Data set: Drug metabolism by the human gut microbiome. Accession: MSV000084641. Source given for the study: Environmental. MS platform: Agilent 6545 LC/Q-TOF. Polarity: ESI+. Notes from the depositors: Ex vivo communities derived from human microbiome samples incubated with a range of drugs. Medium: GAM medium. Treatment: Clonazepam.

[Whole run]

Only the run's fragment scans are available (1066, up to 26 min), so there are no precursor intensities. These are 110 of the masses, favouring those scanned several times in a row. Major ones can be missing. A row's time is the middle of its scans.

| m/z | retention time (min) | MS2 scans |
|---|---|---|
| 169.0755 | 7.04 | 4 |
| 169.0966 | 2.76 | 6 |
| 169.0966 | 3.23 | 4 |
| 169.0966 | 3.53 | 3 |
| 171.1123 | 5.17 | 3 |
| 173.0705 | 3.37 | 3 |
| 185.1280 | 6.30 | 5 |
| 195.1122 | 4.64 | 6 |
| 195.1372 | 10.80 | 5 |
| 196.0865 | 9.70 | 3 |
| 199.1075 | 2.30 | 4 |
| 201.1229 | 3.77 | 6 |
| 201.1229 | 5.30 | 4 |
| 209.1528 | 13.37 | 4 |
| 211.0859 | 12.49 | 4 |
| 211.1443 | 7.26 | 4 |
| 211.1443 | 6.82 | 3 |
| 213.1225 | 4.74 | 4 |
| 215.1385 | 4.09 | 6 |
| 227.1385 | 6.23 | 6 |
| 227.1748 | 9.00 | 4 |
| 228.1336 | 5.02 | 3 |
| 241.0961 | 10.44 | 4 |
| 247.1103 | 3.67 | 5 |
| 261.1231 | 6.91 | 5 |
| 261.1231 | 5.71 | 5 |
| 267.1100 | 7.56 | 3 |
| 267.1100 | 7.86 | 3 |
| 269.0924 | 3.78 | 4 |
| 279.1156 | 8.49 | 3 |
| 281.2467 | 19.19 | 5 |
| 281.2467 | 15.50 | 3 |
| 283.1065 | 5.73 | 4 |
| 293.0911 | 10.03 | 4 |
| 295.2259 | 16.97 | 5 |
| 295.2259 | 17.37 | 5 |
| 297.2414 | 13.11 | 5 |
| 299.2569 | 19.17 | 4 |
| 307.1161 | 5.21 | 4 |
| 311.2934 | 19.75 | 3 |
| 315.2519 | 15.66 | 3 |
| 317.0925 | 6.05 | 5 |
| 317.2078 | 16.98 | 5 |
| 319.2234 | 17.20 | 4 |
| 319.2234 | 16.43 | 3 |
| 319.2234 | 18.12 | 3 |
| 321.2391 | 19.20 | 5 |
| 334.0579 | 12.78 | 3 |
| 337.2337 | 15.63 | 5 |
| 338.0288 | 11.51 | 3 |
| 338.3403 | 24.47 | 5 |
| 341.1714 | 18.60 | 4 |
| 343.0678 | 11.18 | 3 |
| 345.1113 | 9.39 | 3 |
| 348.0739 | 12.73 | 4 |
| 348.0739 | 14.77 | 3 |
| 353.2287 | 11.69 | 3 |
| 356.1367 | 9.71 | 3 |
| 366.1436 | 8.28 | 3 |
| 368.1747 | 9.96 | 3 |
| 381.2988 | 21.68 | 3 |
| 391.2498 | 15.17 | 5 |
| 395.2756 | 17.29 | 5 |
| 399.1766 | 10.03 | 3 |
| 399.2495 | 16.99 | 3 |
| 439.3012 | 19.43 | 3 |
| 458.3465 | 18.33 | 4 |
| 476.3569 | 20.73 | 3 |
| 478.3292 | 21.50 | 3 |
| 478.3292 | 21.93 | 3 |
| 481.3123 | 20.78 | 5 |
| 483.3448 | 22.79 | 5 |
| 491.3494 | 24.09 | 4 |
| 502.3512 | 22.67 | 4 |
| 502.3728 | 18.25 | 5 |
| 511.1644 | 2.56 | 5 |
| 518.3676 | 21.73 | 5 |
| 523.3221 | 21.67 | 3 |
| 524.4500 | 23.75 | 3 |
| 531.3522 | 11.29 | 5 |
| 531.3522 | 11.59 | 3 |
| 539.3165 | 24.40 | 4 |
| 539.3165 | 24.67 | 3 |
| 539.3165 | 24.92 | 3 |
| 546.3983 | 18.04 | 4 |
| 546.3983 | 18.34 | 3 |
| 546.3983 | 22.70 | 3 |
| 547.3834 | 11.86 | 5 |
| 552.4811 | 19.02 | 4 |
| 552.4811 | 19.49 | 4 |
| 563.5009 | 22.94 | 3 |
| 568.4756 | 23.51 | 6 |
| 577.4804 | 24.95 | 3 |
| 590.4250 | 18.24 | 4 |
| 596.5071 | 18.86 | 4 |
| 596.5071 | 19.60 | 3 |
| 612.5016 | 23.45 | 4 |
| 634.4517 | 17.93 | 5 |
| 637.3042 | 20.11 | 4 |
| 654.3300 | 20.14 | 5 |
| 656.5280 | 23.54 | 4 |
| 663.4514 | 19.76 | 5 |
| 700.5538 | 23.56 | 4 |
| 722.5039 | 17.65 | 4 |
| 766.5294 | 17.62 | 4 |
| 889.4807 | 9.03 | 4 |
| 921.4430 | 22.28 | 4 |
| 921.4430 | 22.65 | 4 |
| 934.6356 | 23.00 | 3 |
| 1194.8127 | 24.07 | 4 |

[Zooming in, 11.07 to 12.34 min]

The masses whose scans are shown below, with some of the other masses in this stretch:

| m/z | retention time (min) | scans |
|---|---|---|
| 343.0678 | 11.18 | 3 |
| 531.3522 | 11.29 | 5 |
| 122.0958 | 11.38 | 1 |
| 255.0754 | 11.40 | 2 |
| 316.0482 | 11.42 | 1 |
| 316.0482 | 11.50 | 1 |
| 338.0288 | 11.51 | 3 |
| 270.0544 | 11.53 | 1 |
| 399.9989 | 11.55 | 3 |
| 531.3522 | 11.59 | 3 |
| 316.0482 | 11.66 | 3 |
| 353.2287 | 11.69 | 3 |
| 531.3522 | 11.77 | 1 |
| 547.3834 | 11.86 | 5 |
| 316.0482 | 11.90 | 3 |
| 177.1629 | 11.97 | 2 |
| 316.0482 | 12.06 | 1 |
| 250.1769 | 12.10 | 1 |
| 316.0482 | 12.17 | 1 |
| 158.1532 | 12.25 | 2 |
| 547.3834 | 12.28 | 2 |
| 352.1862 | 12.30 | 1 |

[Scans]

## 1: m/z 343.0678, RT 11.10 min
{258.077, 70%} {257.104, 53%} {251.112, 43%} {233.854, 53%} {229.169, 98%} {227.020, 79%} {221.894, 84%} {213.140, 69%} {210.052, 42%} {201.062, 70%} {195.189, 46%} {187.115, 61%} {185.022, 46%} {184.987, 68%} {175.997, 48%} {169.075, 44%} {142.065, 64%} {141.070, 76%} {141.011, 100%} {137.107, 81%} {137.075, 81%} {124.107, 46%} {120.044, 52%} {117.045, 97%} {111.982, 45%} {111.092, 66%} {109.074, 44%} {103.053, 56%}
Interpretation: Fragments with one fitting formula: 142.065 C10H8N+, 141.070 C11H9+, 137.107 C8H13N2+, 111.092 C6H11N2+. No confident formula. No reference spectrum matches.

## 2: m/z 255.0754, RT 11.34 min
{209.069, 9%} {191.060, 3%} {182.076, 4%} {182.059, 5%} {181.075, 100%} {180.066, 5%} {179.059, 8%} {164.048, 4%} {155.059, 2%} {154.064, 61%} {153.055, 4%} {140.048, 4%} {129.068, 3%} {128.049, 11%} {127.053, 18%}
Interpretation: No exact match. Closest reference: methyl 1-oxo-4-(1H-pyrrol-2-yl)-2H-isoquinoline-3-carboxylate, COC(=O)c1[nH]c(=O)c2ccccc2c1-c1ccc[nH]1 ([M+H]+ 269.0921), shifted by -14.0157 (-CH2). 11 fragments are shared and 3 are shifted. That gives C14H10N2O3 ([M+H]+). Likely change: one CH2 fewer (demethylated form or lower homolog). The link is tentative.
Assigned peaks: 127.053 = C10H7+; 128.049 = C9H6N+; 129.068 = C10H9+; 140.048 = C10H6N+; 154.064 = C11H8N+; 155.059 = C10H7N2+; 179.059 = C12H7N2+; 181.075 = C12H9N2+; 191.060 = C13H7N2+; 209.069 = C13H9N2O+

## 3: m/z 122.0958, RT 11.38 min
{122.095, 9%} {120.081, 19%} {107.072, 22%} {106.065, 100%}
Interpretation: Tentatively N,N-Dimethylaniline, CN(C)c1ccccc1 or a related isomer (C8H11N, [M+H]+). Confidence 0.58.
Assigned peaks: 106.065 = C7H8N+; 122.095 = precursor
Candidates for C8H11N [M+H]+, with the chance of each: 34% N,N-Dimethylaniline, CN(C)c1ccccc1; 5% 2,4,6-Trimethylpyridine, Cc1cc(C)nc(C)c1; 61% something else

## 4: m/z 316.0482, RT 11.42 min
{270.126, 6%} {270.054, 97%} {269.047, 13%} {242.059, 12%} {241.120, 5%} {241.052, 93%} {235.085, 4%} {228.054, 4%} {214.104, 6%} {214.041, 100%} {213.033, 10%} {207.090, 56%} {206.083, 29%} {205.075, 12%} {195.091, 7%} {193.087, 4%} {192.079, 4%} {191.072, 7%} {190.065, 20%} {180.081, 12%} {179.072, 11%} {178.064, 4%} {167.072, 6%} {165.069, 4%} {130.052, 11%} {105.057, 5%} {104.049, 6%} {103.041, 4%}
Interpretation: Neutral formula C15H10ClN3O3 ([M+H]+); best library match clonazepam, SMILES O=C1CN=C(c2ccccc2Cl)c2cc([N+](=O)[O-])ccc2N1. Class: Benzodiazepines.
Assigned peaks: 104.049 = C7H6N+; 165.069 = C13H9+; 178.064 = C13H8N+; 180.081 = C13H10N+; 190.065 = C14H8N+; 192.079 = C14H10N+; 195.091 = C13H11N2+; 205.075 = C14H9N2+; 207.090 = C14H11N2+; 235.085 = C15H11N2O+; 241.052 = C14H10ClN2+

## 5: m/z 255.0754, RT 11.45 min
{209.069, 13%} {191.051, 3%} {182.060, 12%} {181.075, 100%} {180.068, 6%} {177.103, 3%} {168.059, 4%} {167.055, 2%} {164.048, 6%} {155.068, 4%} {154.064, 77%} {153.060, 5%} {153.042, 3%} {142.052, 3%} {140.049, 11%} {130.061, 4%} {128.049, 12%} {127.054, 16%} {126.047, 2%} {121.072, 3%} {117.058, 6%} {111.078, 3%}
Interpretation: Likely formula C14H10N2O3 ([M+H]+, ion C14H11N2O3+). Confidence 0.97.
Assigned peaks: 127.054 = C10H7+; 128.049 = C9H6N+; 140.049 = C10H6N+; 154.064 = C11H8N+; 181.075 = C12H9N2+; 182.060 = C12H8NO+; 209.069 = C13H9N2O+
Candidates for C14H10N2O3 [M+H]+, with the chance of each: 16% 4-oxo-7-pyrrol-1-yl-1H-quinoline-3-carboxylic acid, O=C(O)c1c[nH]c2cc(-n3cccc3)ccc2c1=O; 13% 4-oxo-2-(1H-pyrrol-2-yl)-3H-quinoline-3-carboxylic acid, O=C(O)C1C(=O)c2ccccc2N=C1c1ccc[nH]1; 5% 1-oxo-4-(1H-pyrrol-2-yl)-2H-isoquinoline-3-carboxylic acid, O=C(O)c1[nH]c(=O)c2ccccc2c1-c1ccc[nH]1; 4% 2-oxo-7-pyrrol-1-yl-1H-quinoline-3-carboxylic acid, O=C(O)c1cc2ccc(-n3cccc3)cc2[nH]c1=O; 3% O=C1Nc2ccccc2C1=Cc1cc(C(=O)O)c[nH]1; 59% something else

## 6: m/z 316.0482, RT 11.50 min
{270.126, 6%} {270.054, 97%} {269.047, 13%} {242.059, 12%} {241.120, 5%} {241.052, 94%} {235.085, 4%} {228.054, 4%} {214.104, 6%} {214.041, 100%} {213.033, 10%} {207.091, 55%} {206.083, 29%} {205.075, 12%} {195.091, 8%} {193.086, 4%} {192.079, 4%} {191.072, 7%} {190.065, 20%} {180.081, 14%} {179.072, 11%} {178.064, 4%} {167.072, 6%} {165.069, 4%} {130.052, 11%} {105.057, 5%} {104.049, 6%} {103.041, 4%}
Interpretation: Neutral formula C15H10ClN3O3 ([M+H]+); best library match clonazepam, SMILES C1N=C(c2ccccc2Cl)c2cc([N+](=O)[O-])ccc2NC1=O.
Assigned peaks: 104.049 = C7H6N+; 165.069 = C13H9+; 178.064 = C13H8N+; 180.081 = C13H10N+; 190.065 = C14H8N+; 192.079 = C14H10N+; 195.091 = C13H11N2+; 205.075 = C14H9N2+; 207.091 = C14H11N2+; 235.085 = C15H11N2O+; 241.052 = C14H10ClN2+

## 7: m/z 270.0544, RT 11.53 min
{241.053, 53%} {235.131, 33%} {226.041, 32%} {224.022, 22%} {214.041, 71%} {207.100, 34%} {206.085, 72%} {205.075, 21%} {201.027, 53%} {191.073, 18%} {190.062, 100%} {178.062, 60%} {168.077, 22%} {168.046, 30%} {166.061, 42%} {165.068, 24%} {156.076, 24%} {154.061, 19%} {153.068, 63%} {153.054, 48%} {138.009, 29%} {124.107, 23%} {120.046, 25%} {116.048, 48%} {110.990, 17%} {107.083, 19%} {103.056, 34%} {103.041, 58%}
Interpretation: Tentative composition C10H12N3O4S+.

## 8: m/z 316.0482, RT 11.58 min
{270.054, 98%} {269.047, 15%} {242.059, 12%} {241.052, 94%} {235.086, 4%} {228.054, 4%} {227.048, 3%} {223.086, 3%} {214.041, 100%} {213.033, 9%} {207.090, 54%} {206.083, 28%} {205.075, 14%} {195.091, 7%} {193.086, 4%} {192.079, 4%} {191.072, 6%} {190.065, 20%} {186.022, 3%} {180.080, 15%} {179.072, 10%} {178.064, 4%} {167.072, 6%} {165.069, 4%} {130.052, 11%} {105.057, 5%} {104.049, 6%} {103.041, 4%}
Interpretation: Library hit: clonazepam; C15H10ClN3O3; [M+H]+; O=C1CN=C(c2ccccc2Cl)c2cc([N+](=O)[O-])ccc2N1. (Benzodiazepines).
Assigned peaks: 104.049 = C7H6N+; 165.069 = C13H9+; 178.064 = C13H8N+; 180.080 = C13H10N+; 190.065 = C14H8N+; 192.079 = C14H10N+; 195.091 = C13H11N2+; 205.075 = C14H9N2+; 207.090 = C14H11N2+; 223.086 = C14H11N2O+; 235.086 = C15H11N2O+; 241.052 = C14H10ClN2+

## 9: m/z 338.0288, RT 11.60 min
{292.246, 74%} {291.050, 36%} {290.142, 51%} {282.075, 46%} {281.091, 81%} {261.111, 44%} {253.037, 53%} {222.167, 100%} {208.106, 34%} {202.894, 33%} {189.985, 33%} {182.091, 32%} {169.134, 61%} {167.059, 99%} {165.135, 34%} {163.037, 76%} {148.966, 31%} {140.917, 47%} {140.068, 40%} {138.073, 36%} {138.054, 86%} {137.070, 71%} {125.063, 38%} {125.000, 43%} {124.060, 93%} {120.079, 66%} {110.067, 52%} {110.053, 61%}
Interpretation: Composition C15H10ClN3NaO3+; not identified further. Another ion of the same compound would help confirm this. Much of the strong signal is not assigned to this ion.

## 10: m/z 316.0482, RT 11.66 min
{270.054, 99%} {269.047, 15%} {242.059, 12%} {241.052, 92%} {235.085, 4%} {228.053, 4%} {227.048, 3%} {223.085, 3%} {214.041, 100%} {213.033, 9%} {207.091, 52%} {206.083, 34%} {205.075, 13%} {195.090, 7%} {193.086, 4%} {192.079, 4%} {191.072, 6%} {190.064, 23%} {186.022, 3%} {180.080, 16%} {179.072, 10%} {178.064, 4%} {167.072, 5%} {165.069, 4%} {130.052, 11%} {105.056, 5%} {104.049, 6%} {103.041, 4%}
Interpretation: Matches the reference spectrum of clonazepam. Formula C15H10ClN3O3, ion [M+H]+, structure O=C1CN=C(c2ccccc2Cl)c2cc([N+](=O)[O-])ccc2N1.
Assigned peaks: 104.049 = C7H6N+; 165.069 = C13H9+; 178.064 = C13H8N+; 180.080 = C13H10N+; 190.064 = C14H8N+; 192.079 = C14H10N+; 195.090 = C13H11N2+; 205.075 = C14H9N2+; 207.091 = C14H11N2+; 223.085 = C14H11N2O+; 235.085 = C15H11N2O+; 241.052 = C14H10ClN2+

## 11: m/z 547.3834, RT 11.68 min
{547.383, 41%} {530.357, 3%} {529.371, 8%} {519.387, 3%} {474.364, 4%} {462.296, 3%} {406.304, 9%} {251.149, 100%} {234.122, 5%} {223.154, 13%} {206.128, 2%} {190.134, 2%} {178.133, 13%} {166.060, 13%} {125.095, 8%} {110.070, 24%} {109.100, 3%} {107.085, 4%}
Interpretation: Tentative composition C30H51N4O5+. Confidence 0.88.
Assigned peaks: 107.085 = C8H11+; 110.070 = C5H8N3+; 125.095 = C8H13O+; 166.060 = C7H8N3O2+; 178.133 = C10H16N3+; 234.122 = C12H16N3O2+; 251.149 = C12H19N4O2+; 406.304 = C23H40N3O3+; 529.371 = C30H49N4O4+; 547.383 = precursor

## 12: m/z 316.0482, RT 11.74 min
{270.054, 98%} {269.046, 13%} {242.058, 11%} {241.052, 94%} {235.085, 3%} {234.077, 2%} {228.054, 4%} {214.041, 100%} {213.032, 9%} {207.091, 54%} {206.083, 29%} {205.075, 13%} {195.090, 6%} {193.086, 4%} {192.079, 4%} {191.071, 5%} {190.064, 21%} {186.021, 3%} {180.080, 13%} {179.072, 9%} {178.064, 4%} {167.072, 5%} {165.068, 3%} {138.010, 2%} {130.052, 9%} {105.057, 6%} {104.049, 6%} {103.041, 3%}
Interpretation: clonazepam, C15H10ClN3O3, [M+H]+, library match (level 2). SMILES O=C1CN=C(c2ccccc2Cl)c2cc([N+](=O)[O-])ccc2N1.
Assigned peaks: 104.049 = C7H6N+; 138.010 = C7H5ClN+; 165.068 = C13H9+; 178.064 = C13H8N+; 180.080 = C13H10N+; 190.064 = C14H8N+; 192.079 = C14H10N+; 195.090 = C13H11N2+; 205.075 = C14H9N2+; 207.091 = C14H11N2+; 235.085 = C15H11N2O+; 241.052 = C14H10ClN2+

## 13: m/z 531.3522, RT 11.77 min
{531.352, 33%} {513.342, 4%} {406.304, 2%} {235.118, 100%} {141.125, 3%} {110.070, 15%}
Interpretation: Formula candidates: C29H47N4O5+ 0.09. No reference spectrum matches.

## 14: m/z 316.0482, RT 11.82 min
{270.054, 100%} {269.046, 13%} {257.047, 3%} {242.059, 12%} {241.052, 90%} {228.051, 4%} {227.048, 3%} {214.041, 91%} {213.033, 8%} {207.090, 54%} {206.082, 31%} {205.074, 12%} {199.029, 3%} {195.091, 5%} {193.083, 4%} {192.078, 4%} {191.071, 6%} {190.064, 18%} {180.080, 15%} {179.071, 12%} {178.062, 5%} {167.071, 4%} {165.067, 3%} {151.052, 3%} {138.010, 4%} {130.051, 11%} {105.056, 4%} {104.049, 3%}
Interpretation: C15H10ClN3O3, seen as [M+H]+. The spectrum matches clonazepam, c1cc2c(cc1[N+](=O)[O-])C(c1ccccc1Cl)=NCC(=O)N2 (MSI level 2). Class: Organoheterocyclic compounds > Benzodiazepines.
Assigned peaks: 104.049 = C7H6N+; 138.010 = C7H5ClN+; 151.052 = C12H7+; 180.080 = C13H10N+; 190.064 = C14H8N+; 195.091 = C13H11N2+; 205.074 = C14H9N2+; 207.090 = C14H11N2+; 241.052 = C14H10ClN2+

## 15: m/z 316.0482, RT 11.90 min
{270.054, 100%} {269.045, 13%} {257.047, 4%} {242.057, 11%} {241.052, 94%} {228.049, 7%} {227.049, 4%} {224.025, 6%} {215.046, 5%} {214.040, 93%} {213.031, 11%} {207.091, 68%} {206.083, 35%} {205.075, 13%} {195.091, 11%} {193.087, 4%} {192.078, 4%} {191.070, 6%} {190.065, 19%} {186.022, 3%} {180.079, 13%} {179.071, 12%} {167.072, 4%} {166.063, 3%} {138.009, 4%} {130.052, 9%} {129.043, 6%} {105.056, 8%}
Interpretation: Level 2: clonazepam | C15H10ClN3O3 | [M+H]+ | Clc1ccccc1C1=NCC(=O)Nc2ccc([N+](=O)[O-])cc21. Class: Organoheterocyclic compounds / Benzodiazepines.
Assigned peaks: 129.043 = C8H5N2+; 138.009 = C7H5ClN+; 180.079 = C13H10N+; 190.065 = C14H8N+; 195.091 = C13H11N2+; 205.075 = C14H9N2+; 207.091 = C14H11N2+; 224.025 = C14H7ClN+; 241.052 = C14H10ClN2+

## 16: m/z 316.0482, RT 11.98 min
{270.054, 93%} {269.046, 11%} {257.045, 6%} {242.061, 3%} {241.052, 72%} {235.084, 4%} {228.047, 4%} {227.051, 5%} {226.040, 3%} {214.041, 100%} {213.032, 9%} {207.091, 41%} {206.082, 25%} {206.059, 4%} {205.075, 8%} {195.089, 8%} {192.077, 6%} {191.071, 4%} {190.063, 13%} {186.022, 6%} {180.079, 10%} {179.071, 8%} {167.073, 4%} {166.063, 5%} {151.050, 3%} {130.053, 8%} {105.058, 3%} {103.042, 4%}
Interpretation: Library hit: clonazepam; C15H10ClN3O3; [M+H]+; O=C1CN=C(c2ccccc2Cl)c2cc([N+](=O)[O-])ccc2N1. Class: Organoheterocyclic compounds / Benzodiazepines.
Assigned peaks: 151.050 = C7H7N2O2+; 166.063 = C12H8N+; 180.079 = C13H10N+; 190.063 = C14H8N+; 195.089 = C13H11N2+; 205.075 = C14H9N2+; 207.091 = C14H11N2+; 235.084 = C15H11N2O+; 241.052 = C14H10ClN2+

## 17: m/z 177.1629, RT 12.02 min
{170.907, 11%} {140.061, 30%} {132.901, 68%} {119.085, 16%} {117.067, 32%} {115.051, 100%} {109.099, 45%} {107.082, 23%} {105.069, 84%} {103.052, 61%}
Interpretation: Tentative composition C13H21+. This scan alone may not settle the call. Much of the strong signal is not assigned to this ion.

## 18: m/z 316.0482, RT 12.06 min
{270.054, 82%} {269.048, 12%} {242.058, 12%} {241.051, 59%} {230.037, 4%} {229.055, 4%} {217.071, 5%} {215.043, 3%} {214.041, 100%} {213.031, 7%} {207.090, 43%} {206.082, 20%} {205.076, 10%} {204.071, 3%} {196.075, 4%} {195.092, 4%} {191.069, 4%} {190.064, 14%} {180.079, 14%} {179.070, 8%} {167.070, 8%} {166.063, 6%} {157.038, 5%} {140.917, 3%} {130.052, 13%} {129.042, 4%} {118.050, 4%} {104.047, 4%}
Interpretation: [M+H]+, C15H10ClN3O3, O=C1CN=C(c2ccccc2Cl)c2cc([N+](=O)[O-])ccc2N1, clonazepam [level 2].
Assigned peaks: 180.079 = C13H10N+; 190.064 = C14H8N+; 195.092 = C13H11N2+; 205.076 = C14H9N2+; 207.090 = C14H11N2+; 241.051 = C14H10ClN2+

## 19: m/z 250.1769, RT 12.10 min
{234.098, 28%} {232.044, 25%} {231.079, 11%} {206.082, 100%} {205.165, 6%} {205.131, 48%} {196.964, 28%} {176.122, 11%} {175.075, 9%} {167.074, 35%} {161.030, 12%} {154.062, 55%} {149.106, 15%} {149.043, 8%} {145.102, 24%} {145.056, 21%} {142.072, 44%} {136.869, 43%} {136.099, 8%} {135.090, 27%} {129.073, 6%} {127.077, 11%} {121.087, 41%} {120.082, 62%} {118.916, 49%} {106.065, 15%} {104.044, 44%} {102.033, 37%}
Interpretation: Tentative composition C13H25NNaO2+. Another ion of the same compound would help confirm this. Much of the strong signal is not assigned to this ion.

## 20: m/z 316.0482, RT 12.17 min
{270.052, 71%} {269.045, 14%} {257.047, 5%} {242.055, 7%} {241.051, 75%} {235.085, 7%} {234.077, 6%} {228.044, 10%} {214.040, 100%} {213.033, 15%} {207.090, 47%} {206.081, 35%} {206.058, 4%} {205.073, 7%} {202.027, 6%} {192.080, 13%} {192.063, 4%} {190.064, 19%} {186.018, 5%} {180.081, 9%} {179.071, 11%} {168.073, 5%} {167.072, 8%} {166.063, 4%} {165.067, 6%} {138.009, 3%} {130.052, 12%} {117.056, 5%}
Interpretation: Putatively clonazepam (C15H10ClN3O3, [M+H]+): O=C1CN=C(c2ccccc2Cl)c2cc([N+](=O)[O-])ccc2N1.
Assigned peaks: 138.009 = C7H5ClN+; 180.081 = C13H10N+; 190.064 = C14H8N+; 192.080 = C14H10N+; 207.090 = C14H11N2+; 235.085 = C15H11N2O+; 241.051 = C14H10ClN2+

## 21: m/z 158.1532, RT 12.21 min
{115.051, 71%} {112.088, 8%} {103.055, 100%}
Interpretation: Tentative composition C9H20NO+. Much of the strong signal is not assigned to this ion.

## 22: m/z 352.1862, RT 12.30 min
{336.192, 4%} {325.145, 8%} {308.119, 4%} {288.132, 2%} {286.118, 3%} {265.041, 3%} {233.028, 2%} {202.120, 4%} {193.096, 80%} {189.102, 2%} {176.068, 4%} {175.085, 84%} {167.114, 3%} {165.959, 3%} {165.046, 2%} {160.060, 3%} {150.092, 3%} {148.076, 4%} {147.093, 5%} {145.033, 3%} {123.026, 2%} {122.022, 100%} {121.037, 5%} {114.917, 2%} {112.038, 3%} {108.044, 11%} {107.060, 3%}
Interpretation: Likely formula C17H25N3O5 ([M+H]+, ion C17H26N3O5+). Confidence 0.71. Class: Carboxylic acids and derivatives.
Assigned peaks: 108.044 = C6H6NO+; 122.022 = C6H4NO2+; 175.085 = C10H11N2O+; 176.068 = C10H10NO2+; 193.096 = C10H13N2O2+

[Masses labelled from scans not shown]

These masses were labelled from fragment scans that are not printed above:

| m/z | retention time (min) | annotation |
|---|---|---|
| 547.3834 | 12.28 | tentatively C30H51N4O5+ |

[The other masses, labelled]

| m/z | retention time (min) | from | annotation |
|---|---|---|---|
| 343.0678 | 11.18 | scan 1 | unassigned |
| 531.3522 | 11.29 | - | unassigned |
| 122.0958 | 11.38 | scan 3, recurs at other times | tentatively N,N-Dimethylaniline or an isomer, C8H11N [M+H]+, usually a lab contaminant (perhaps background, or a peak's tail) |
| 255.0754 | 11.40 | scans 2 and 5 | probably C14H10N2O3 [M+H]+ |
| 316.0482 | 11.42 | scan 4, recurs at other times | putatively clonazepam, C15H10ClN3O3 [M+H]+ (perhaps background, or a peak's tail) |
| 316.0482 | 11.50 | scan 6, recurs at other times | putatively clonazepam, C15H10ClN3O3 [M+H]+ (perhaps background, or a peak's tail) |
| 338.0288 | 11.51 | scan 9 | probably C15H10ClN3NaO3+ (the spectrum may be mixed) |
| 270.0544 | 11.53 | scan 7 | tentatively C10H12N3O4S+ |
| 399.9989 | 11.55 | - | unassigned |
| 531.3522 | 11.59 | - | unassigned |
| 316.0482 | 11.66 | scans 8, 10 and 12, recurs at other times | putatively clonazepam, C15H10ClN3O3 [M+H]+ (perhaps background, or a peak's tail) |
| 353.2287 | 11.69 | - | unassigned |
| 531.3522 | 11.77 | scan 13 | unassigned |
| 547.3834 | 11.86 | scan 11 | tentatively C30H51N4O5+ |
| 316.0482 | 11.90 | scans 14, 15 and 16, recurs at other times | putatively clonazepam, C15H10ClN3O3 [M+H]+ (perhaps background, or a peak's tail) |
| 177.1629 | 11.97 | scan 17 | tentatively C13H21+ (the spectrum may be mixed) |
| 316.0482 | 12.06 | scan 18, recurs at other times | putatively clonazepam, C15H10ClN3O3 [M+H]+ (perhaps background, or a peak's tail) |
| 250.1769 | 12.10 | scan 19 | tentatively C13H25NNaO2+ (the spectrum may be mixed) |
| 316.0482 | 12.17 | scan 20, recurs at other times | putatively clonazepam, C15H10ClN3O3 [M+H]+ (perhaps background, or a peak's tail) |
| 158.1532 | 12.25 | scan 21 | tentatively C9H20NO+ (the spectrum may be mixed) |
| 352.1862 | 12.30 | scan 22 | probably C17H25N3O5 [M+H]+ |